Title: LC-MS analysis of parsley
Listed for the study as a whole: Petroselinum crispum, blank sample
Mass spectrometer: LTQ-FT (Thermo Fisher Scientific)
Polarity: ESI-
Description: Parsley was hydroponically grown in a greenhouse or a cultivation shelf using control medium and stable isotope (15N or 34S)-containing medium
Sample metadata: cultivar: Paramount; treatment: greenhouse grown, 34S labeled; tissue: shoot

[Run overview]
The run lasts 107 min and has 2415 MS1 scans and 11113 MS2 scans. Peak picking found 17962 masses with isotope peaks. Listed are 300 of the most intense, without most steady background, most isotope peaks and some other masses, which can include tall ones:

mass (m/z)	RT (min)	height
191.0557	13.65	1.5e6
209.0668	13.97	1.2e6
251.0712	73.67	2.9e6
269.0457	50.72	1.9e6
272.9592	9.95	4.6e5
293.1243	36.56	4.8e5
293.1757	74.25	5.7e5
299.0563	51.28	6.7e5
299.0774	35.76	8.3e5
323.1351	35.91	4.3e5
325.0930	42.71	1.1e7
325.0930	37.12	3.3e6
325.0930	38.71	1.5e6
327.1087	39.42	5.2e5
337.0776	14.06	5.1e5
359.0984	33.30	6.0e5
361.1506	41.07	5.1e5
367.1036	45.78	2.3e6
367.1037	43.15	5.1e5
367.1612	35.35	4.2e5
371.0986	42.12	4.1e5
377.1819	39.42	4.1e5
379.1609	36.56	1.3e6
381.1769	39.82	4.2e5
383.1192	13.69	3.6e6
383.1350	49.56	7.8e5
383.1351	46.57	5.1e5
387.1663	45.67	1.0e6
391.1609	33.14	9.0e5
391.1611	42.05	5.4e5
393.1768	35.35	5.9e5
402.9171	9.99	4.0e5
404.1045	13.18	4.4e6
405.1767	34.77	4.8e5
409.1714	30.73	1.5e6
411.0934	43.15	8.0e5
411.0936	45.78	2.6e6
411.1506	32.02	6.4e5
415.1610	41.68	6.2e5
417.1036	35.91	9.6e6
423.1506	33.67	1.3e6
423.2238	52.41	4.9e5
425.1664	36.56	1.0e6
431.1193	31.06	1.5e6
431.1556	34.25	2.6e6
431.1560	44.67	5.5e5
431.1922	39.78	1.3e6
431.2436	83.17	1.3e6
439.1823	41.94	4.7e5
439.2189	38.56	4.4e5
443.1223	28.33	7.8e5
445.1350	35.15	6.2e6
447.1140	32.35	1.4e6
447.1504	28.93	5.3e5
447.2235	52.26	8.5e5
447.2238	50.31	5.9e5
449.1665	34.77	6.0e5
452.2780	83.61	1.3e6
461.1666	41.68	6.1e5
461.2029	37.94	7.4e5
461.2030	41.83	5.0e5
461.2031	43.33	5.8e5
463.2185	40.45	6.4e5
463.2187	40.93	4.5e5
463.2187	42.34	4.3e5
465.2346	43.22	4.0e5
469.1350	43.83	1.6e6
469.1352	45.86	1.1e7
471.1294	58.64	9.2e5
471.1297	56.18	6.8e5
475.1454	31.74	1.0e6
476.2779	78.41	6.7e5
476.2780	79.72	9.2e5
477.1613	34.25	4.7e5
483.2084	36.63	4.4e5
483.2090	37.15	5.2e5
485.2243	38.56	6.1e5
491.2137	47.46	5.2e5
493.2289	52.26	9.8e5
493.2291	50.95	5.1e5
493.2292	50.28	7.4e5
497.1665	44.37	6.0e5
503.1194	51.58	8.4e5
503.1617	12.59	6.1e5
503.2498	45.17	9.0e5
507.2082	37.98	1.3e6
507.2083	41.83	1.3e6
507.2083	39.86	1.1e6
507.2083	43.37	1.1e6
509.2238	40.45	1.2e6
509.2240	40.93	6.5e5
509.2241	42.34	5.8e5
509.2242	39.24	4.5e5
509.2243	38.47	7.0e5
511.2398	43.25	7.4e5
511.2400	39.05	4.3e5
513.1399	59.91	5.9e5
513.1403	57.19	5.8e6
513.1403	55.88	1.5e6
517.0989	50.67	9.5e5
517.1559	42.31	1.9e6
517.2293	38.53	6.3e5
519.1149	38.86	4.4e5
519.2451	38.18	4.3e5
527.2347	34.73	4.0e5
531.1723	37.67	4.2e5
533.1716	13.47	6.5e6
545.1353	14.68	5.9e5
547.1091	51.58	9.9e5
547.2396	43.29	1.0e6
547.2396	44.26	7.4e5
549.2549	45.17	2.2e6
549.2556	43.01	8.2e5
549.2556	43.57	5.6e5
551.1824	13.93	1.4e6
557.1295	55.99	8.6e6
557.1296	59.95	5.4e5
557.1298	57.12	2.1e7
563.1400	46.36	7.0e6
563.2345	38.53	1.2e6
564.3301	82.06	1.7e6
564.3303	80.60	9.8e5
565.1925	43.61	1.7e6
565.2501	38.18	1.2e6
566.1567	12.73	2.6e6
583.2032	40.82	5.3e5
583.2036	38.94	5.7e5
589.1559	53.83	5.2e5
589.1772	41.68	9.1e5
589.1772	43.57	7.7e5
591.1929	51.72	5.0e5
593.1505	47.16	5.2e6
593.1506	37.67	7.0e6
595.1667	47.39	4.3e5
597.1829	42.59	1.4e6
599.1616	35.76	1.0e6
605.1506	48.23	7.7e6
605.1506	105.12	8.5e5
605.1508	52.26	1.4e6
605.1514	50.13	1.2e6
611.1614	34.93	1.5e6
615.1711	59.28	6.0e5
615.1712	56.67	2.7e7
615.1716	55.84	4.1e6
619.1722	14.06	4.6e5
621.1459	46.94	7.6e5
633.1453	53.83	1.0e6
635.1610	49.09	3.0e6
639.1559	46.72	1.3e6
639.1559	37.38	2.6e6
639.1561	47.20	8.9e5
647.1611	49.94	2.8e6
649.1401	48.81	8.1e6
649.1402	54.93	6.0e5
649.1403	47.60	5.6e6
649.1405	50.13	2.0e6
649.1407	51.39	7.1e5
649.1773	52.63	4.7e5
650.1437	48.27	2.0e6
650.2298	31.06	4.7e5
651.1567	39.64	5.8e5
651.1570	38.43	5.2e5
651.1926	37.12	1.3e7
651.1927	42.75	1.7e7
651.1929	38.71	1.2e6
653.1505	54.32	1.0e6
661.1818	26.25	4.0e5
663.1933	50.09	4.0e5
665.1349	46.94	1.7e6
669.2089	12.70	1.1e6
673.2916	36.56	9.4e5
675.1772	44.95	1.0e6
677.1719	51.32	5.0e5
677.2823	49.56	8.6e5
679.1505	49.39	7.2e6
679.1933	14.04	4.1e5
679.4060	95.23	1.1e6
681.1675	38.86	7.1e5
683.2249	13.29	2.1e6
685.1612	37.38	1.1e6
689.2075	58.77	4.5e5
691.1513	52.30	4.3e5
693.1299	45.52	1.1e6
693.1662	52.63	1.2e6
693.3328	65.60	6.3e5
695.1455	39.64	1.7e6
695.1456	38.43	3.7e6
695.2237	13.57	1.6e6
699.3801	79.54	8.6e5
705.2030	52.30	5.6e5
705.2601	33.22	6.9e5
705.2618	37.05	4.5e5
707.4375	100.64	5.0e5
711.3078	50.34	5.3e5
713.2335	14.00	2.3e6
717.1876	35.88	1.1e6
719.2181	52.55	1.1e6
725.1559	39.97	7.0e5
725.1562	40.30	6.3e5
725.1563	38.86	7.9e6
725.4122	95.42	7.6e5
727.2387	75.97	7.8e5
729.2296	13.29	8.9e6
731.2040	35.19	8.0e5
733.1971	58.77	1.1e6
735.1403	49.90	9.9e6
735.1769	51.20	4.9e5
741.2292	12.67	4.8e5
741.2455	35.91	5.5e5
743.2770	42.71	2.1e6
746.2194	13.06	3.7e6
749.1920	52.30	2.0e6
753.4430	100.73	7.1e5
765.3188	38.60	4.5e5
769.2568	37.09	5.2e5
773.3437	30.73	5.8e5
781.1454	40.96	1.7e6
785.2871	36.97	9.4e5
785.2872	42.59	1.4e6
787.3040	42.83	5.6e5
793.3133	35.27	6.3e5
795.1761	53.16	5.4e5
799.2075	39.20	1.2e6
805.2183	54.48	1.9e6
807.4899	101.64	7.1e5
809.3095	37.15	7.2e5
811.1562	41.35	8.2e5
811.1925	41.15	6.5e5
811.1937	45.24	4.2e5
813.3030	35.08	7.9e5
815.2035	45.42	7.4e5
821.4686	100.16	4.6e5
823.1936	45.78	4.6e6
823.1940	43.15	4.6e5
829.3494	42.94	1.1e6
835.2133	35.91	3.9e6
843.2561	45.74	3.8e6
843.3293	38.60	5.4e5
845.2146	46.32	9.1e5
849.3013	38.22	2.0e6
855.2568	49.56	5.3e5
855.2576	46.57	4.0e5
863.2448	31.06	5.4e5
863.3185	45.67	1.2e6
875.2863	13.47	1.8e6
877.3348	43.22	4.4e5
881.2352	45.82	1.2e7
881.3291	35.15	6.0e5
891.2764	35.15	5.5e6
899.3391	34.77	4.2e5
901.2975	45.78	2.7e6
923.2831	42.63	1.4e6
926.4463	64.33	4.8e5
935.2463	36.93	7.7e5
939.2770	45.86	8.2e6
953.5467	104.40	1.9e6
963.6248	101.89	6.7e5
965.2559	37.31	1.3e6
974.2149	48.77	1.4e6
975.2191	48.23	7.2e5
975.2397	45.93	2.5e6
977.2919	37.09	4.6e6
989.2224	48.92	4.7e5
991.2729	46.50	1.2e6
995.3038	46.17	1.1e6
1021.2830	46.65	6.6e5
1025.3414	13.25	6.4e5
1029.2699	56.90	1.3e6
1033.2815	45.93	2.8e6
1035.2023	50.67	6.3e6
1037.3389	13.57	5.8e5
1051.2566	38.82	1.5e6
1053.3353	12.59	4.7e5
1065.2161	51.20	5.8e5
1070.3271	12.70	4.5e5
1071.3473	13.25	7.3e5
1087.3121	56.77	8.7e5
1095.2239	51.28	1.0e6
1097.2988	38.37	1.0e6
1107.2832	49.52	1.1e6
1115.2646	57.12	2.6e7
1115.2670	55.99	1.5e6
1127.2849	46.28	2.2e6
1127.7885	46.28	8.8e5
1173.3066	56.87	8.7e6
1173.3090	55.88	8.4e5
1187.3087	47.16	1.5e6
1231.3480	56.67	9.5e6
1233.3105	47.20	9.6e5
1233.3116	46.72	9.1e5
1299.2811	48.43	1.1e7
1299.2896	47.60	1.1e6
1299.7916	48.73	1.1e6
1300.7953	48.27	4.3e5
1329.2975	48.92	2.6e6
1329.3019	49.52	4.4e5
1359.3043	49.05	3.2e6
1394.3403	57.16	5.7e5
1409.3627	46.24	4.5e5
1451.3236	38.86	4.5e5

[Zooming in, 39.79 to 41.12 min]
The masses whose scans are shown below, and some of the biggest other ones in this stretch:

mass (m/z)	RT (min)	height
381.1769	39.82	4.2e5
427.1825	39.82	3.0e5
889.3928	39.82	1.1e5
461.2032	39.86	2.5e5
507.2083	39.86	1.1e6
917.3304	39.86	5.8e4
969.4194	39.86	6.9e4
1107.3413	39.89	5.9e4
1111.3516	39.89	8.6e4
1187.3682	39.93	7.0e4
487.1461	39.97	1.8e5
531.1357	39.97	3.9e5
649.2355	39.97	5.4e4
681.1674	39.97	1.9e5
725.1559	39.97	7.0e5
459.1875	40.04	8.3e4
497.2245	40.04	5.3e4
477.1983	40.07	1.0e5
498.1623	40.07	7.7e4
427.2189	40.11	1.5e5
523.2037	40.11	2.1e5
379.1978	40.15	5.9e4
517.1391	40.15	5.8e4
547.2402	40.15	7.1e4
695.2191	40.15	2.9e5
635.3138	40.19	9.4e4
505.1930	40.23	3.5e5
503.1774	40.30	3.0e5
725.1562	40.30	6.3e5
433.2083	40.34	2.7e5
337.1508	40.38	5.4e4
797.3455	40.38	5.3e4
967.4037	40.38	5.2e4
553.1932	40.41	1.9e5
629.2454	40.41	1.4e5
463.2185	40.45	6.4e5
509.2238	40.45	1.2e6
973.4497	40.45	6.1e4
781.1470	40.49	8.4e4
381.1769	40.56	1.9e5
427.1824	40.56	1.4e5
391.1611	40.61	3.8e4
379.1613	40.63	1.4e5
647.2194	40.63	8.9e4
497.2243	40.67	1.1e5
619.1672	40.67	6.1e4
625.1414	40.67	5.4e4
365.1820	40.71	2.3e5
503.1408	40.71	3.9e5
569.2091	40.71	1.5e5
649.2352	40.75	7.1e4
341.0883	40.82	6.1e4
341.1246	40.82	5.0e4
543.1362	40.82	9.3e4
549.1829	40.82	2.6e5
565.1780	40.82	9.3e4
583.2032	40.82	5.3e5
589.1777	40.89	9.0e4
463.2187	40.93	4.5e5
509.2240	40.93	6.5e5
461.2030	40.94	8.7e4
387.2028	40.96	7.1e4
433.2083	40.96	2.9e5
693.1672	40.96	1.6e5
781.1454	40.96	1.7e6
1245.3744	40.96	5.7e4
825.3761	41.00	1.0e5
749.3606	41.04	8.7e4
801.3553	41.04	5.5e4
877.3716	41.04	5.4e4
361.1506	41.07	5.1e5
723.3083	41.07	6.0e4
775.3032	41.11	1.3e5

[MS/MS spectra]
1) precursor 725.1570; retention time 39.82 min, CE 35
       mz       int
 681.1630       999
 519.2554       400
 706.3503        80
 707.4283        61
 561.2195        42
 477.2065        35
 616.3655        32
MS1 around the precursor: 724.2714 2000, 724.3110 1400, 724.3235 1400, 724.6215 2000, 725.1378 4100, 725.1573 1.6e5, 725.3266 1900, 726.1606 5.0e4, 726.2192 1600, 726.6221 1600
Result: Best ion formula, uncertain: C31H33O20-. This scan alone may not settle the call.

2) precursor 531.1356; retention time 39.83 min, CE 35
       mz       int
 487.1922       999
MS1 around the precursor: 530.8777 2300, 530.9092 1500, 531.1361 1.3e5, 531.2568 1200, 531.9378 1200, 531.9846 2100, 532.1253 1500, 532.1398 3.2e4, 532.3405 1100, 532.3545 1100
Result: Best ion formula, uncertain: C22H27O15-. This scan alone may not settle the call. Much of the strong signal is not assigned to this ion.

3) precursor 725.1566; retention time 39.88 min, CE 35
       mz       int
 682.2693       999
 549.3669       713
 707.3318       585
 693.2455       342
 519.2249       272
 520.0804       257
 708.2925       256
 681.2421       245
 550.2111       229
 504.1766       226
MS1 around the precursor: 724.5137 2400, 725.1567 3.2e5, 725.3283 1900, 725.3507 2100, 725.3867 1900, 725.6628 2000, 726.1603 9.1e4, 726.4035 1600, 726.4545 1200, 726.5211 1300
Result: Best ion formula, uncertain: C31H33O20-. This scan alone may not settle the call. Much of the strong signal is not assigned to this ion.

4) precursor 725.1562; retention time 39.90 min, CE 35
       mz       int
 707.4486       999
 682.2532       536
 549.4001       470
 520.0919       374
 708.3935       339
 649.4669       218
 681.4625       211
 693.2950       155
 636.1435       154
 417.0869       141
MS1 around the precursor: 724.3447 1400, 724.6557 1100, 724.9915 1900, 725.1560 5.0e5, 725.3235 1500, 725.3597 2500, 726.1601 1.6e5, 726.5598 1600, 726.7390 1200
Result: Best ion formula, uncertain: C31H33O20-. Much of the strong signal is not assigned to this ion.

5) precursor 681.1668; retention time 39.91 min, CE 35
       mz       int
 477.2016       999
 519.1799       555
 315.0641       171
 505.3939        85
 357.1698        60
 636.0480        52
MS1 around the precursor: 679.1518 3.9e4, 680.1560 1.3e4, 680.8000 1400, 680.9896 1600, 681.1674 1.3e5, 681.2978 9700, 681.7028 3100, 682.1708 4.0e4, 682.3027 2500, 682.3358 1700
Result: Best ion formula, uncertain: C30H33O18-. This scan alone may not settle the call. Much of the strong signal is not assigned to this ion.

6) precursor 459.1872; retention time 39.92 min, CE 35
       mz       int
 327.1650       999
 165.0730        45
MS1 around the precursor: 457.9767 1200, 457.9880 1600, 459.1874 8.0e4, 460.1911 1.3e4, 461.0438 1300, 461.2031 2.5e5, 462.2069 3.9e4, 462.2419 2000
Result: Best ion formula, uncertain: C21H31O11-.
Candidates for C21H32O11 [M-H]-, with the chance of each:
  Patriridoside H, C=C1COC2(COC3OC(COC4OCC(O)(CO)C4O)C(O)C(O)C3O)C(C)=CCC12 (18%)
  something else (82%)
Fragment ions:
  327.1650 C13H27O9-

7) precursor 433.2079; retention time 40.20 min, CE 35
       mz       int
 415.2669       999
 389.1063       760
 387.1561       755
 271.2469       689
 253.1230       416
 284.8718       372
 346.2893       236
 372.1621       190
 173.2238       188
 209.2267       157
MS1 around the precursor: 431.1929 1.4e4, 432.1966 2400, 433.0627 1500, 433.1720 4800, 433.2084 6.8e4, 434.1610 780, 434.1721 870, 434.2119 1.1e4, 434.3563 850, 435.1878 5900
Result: Best ion formula, uncertain: C20H33O10-. This scan alone may not settle the call. Much of the strong signal is not assigned to this ion.

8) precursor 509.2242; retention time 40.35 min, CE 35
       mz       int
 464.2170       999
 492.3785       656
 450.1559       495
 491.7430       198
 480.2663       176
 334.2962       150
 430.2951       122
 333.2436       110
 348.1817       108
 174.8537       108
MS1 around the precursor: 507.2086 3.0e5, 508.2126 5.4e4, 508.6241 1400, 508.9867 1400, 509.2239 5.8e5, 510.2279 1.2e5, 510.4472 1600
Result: Best ion formula, uncertain: C22H37O13-. This scan alone may not settle the call. Much of the strong signal is not assigned to this ion.

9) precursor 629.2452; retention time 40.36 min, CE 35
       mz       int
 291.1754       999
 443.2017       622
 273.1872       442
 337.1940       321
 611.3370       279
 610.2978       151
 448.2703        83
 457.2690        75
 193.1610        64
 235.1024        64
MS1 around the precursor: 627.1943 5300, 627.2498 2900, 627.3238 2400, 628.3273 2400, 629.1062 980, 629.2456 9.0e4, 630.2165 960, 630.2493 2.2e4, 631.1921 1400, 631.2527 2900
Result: Best ion formula, uncertain: C29H41O15-. This scan alone may not settle the call.
Fragment ions:
  273.1872 C18H25O2-
  291.1754 C21H23O-

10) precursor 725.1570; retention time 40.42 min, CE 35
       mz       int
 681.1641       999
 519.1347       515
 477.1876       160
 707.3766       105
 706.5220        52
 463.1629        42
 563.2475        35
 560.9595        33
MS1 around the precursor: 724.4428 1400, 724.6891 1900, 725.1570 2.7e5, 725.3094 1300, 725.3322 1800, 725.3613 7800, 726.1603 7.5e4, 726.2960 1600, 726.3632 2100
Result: Best ion formula, uncertain: C31H33O20-.

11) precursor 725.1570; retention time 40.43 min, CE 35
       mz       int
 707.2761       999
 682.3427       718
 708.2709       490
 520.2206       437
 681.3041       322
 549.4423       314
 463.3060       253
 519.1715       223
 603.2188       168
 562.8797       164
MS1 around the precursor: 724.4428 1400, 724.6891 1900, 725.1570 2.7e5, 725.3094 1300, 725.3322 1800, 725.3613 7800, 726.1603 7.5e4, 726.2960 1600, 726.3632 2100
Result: Best ion formula, uncertain: C31H33O20-. This scan alone may not settle the call. Much of the strong signal is not assigned to this ion.

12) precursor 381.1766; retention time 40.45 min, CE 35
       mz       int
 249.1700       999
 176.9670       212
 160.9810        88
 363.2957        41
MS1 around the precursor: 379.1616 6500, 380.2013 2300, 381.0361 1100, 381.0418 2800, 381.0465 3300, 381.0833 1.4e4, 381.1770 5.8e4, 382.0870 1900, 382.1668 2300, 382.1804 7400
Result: Ranked ion formulas (unconfirmed): C16H29O10- 0.85. If right, neutral C16H30O10, [M-H]-. Under C16H29O10-: assigned ions: 249.1700 C12H25O5-, 176.9670 C4HO8-.

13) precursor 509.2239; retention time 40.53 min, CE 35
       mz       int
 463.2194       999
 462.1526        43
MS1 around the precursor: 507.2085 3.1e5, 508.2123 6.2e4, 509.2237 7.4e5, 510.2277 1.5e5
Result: Ion formula C22H37O13-; adduct and structure open.
Fragment ions:
  463.2194 C21H35O11- loss of CH2O2

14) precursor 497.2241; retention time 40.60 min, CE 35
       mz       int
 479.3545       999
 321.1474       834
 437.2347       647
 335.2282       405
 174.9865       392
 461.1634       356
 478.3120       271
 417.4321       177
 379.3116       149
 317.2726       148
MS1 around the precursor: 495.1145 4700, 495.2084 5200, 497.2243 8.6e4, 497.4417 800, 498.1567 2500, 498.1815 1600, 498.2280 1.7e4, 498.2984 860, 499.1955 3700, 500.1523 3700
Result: Best ion formula, uncertain: C21H37O13-. This scan alone may not settle the call. Much of the strong signal is not assigned to this ion.

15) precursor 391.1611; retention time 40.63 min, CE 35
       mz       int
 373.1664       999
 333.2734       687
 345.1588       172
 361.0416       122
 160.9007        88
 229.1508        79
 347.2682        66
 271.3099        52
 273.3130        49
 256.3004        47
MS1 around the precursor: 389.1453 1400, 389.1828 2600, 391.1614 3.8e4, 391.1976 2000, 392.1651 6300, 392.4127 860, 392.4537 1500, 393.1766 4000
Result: Best ion formula, uncertain: C17H27O10-. Much of the strong signal is not assigned to this ion.

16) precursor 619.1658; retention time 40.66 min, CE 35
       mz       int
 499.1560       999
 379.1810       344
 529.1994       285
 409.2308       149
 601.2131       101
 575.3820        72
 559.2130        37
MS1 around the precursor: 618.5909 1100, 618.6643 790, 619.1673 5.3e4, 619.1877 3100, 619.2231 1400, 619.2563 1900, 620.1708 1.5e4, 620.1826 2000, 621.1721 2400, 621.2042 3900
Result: Best ion formula, uncertain: C29H31O15-. Another ion of the same compound would help confirm this. Much of the strong signal is not assigned to this ion.

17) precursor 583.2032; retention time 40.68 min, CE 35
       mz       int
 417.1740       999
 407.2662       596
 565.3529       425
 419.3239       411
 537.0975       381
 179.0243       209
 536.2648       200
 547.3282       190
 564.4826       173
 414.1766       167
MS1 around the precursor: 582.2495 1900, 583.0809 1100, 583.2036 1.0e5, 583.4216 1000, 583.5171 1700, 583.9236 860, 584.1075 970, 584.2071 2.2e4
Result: Best ion formula, uncertain: C27H35O14-. This scan alone may not settle the call. Much of the strong signal is not assigned to this ion.

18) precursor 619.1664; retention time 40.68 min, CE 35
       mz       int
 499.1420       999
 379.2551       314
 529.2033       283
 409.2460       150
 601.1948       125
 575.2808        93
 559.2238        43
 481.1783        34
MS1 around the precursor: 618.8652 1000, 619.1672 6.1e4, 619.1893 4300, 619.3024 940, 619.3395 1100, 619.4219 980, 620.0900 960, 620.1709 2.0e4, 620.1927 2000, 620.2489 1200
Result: Best ion formula, uncertain: C29H31O15-. Another ion of the same compound would help confirm this.

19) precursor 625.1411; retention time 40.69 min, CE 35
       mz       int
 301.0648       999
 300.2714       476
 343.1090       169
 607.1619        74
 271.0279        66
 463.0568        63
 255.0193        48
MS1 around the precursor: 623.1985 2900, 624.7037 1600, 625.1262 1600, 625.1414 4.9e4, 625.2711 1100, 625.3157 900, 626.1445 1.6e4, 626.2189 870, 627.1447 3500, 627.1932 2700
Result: Best ion formula, uncertain: C27H29O17-.

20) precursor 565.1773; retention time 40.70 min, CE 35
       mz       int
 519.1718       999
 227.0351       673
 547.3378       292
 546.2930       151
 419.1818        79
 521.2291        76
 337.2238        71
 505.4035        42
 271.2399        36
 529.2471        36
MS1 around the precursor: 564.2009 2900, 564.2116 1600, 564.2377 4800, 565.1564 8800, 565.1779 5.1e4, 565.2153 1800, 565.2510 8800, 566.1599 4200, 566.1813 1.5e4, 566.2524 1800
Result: Best ion formula, uncertain: C23H33O16-.
Fragment ions:
  227.0351 C13H7O4-
  519.1718 C22H31O14- loss of CH2O2

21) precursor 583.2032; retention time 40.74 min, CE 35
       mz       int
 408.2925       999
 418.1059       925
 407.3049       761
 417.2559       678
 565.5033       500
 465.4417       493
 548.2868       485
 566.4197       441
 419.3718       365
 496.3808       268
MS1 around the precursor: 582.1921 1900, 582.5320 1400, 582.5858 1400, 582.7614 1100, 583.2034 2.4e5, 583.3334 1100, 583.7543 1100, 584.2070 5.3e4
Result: Best ion formula, uncertain: C27H35O14-. Much of the strong signal is not assigned to this ion.

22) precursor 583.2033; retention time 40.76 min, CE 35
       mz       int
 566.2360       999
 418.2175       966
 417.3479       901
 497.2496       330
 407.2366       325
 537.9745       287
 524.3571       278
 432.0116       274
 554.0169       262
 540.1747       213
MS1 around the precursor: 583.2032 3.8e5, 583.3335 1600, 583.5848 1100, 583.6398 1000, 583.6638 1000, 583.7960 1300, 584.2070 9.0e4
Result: Best ion formula, uncertain: C27H35O14-. This scan alone may not settle the call. Much of the strong signal is not assigned to this ion.

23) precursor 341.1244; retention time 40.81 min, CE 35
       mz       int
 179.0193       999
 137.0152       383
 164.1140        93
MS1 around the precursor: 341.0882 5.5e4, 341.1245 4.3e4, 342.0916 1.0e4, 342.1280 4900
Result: Ion formula C16H21O8-; adduct and structure open. This scan alone may not settle the call. The spectrum may be mixed.
Fragment ions:
  179.0193 C5H7O7-

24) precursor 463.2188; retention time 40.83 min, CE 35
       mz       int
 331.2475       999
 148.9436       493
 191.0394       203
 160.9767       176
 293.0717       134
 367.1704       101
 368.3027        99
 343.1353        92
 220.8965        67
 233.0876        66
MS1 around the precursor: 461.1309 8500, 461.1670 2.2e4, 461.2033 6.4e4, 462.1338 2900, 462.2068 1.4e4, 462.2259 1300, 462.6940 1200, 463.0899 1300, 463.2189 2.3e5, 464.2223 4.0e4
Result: Best ion formula, uncertain: C21H35O11-. This scan alone may not settle the call.

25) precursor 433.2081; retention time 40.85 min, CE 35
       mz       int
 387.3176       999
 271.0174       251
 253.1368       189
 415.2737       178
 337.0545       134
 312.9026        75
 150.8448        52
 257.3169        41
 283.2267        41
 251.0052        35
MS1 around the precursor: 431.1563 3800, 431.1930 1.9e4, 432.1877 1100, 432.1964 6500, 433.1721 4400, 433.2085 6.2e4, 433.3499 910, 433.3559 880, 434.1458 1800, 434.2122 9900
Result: Ion formula C20H33O10-; adduct and structure open. This scan alone may not settle the call. Much of the strong signal is not assigned to this ion.

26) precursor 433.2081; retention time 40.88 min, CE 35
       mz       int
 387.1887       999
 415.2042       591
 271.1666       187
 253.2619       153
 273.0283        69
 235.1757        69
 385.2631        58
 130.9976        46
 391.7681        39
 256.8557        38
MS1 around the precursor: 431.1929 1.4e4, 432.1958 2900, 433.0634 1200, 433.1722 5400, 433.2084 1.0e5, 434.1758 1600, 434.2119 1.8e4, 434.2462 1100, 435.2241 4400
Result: Ion formula C20H33O10-; adduct and structure open. This scan alone may not settle the call. Much of the strong signal is not assigned to this ion.

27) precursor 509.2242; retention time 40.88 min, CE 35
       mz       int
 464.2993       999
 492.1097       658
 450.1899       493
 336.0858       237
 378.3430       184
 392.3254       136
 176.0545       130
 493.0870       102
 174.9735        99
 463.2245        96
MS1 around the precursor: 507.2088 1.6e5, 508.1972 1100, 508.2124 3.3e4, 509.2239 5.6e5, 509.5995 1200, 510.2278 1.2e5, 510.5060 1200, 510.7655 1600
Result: Best ion formula, uncertain: C22H37O13-. Much of the strong signal is not assigned to this ion.

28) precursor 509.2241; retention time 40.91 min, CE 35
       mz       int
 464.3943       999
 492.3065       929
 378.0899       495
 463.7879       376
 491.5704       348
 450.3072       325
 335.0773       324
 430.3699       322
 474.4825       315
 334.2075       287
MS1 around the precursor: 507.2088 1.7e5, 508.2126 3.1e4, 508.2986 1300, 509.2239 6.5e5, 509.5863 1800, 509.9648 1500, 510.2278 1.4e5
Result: Best ion formula, uncertain: C22H37O13-. Another ion of the same compound would help confirm this. Much of the strong signal is not assigned to this ion.

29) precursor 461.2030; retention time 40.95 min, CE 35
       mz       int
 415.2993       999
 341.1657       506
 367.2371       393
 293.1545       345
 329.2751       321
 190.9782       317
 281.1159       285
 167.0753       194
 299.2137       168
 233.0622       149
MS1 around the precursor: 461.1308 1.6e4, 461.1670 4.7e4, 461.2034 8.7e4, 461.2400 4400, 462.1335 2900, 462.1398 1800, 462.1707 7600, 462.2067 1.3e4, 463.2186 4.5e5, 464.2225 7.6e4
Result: Best ion formula, uncertain: C21H33O11-. This scan alone may not settle the call. Much of the strong signal is not assigned to this ion.

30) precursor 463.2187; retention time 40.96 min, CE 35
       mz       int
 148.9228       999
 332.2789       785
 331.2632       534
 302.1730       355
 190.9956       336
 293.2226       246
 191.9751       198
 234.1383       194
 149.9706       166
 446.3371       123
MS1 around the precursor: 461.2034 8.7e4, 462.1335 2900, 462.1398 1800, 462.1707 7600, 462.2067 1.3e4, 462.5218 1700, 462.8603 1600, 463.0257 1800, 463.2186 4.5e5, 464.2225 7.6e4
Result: Best ion formula, uncertain: C21H35O11-. This scan alone may not settle the call. Much of the strong signal is not assigned to this ion.

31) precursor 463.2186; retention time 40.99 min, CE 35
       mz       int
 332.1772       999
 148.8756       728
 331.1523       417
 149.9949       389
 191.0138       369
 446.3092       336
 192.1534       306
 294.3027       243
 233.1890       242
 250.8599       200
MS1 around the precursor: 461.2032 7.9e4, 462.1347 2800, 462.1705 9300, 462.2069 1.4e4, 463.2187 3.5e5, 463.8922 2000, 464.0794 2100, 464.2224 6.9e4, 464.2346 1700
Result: Best ion formula, uncertain: C21H35O11-. This scan alone may not settle the call. Much of the strong signal is not assigned to this ion.

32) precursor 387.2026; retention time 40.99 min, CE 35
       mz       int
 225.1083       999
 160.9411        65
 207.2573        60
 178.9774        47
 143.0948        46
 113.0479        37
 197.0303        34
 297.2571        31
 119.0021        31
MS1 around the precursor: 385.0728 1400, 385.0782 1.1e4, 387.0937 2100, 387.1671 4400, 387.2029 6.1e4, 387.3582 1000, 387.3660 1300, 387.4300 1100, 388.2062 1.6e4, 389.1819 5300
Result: Best ion formula, uncertain: C19H31O8-. Another ion of the same compound would help confirm this. Much of the strong signal is not assigned to this ion.

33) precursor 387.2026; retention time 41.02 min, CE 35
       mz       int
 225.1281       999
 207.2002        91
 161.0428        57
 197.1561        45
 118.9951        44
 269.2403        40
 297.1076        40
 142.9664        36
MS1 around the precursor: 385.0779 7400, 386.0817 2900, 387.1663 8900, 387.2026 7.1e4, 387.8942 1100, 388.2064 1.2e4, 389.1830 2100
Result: Best ion formula, uncertain: C19H31O8-. Another ion of the same compound would help confirm this.
Fragment ions:
  225.1281 C16H17O-

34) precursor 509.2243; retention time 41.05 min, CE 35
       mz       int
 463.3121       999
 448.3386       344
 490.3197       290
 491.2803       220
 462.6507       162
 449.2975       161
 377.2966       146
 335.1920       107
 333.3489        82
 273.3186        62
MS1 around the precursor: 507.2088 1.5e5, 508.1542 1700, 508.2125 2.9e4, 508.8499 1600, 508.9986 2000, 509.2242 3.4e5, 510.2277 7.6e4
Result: Best ion formula, uncertain: C22H37O13-. This scan alone may not settle the call. Much of the strong signal is not assigned to this ion.

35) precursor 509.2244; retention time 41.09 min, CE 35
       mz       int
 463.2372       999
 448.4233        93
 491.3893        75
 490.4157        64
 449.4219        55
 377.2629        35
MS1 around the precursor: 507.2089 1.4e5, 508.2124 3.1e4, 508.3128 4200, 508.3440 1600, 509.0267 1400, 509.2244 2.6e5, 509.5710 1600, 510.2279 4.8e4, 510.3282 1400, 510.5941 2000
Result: Best ion formula, uncertain: C22H37O13-. This scan alone may not settle the call. Much of the strong signal is not assigned to this ion.

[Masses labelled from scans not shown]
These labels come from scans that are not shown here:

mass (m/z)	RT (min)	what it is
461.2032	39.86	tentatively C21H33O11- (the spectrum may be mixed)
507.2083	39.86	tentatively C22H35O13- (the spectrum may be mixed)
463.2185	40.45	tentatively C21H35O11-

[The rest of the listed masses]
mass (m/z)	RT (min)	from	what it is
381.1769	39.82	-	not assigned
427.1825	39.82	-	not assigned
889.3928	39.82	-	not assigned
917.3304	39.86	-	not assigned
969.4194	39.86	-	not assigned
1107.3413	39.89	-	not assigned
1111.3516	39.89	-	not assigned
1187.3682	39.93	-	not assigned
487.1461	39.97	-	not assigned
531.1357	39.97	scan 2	tentatively C22H27O15- (the spectrum may be mixed)
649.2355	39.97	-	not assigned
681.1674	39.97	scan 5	tentatively C30H33O18- (the spectrum may be mixed)
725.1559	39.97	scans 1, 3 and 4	tentatively C31H33O20-
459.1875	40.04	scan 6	tentatively C21H31O11-
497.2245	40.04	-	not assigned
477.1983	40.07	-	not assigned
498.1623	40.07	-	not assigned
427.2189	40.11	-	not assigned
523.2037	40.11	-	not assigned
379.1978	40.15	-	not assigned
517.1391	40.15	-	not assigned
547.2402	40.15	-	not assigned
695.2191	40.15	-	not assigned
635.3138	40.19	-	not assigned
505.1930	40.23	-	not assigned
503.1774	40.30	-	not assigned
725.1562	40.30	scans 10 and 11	tentatively C31H33O20-
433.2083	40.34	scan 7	tentatively C20H33O10- (the spectrum may be mixed)
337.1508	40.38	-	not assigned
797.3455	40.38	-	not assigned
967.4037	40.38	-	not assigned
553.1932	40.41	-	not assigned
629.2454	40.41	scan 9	tentatively C29H41O15-
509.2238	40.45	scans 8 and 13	tentatively C22H37O13- (the spectrum may be mixed)
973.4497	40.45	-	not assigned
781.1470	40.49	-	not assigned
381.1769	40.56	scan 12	not assigned
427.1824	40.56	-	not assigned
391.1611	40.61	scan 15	tentatively C17H27O10- (the spectrum may be mixed)
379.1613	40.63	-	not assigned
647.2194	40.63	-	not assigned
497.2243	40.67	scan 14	tentatively C21H37O13- (the spectrum may be mixed)
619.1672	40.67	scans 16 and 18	tentatively C29H31O15- (the spectrum may be mixed)
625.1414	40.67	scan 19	tentatively C27H29O17-
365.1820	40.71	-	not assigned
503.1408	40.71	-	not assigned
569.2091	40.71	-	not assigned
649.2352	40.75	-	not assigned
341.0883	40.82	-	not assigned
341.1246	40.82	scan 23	probably C16H21O8- (the spectrum may be mixed)
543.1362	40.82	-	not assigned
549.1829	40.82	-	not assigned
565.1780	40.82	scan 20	tentatively C23H33O16-
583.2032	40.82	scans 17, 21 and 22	tentatively C27H35O14- (the spectrum may be mixed)
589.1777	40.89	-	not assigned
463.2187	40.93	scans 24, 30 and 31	tentatively C21H35O11-
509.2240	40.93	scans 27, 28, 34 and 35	tentatively C22H37O13- (the spectrum may be mixed)
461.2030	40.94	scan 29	tentatively C21H33O11- (the spectrum may be mixed)
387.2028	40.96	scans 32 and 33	tentatively C19H31O8- (the spectrum may be mixed)
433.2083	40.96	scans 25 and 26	probably C20H33O10- (the spectrum may be mixed)
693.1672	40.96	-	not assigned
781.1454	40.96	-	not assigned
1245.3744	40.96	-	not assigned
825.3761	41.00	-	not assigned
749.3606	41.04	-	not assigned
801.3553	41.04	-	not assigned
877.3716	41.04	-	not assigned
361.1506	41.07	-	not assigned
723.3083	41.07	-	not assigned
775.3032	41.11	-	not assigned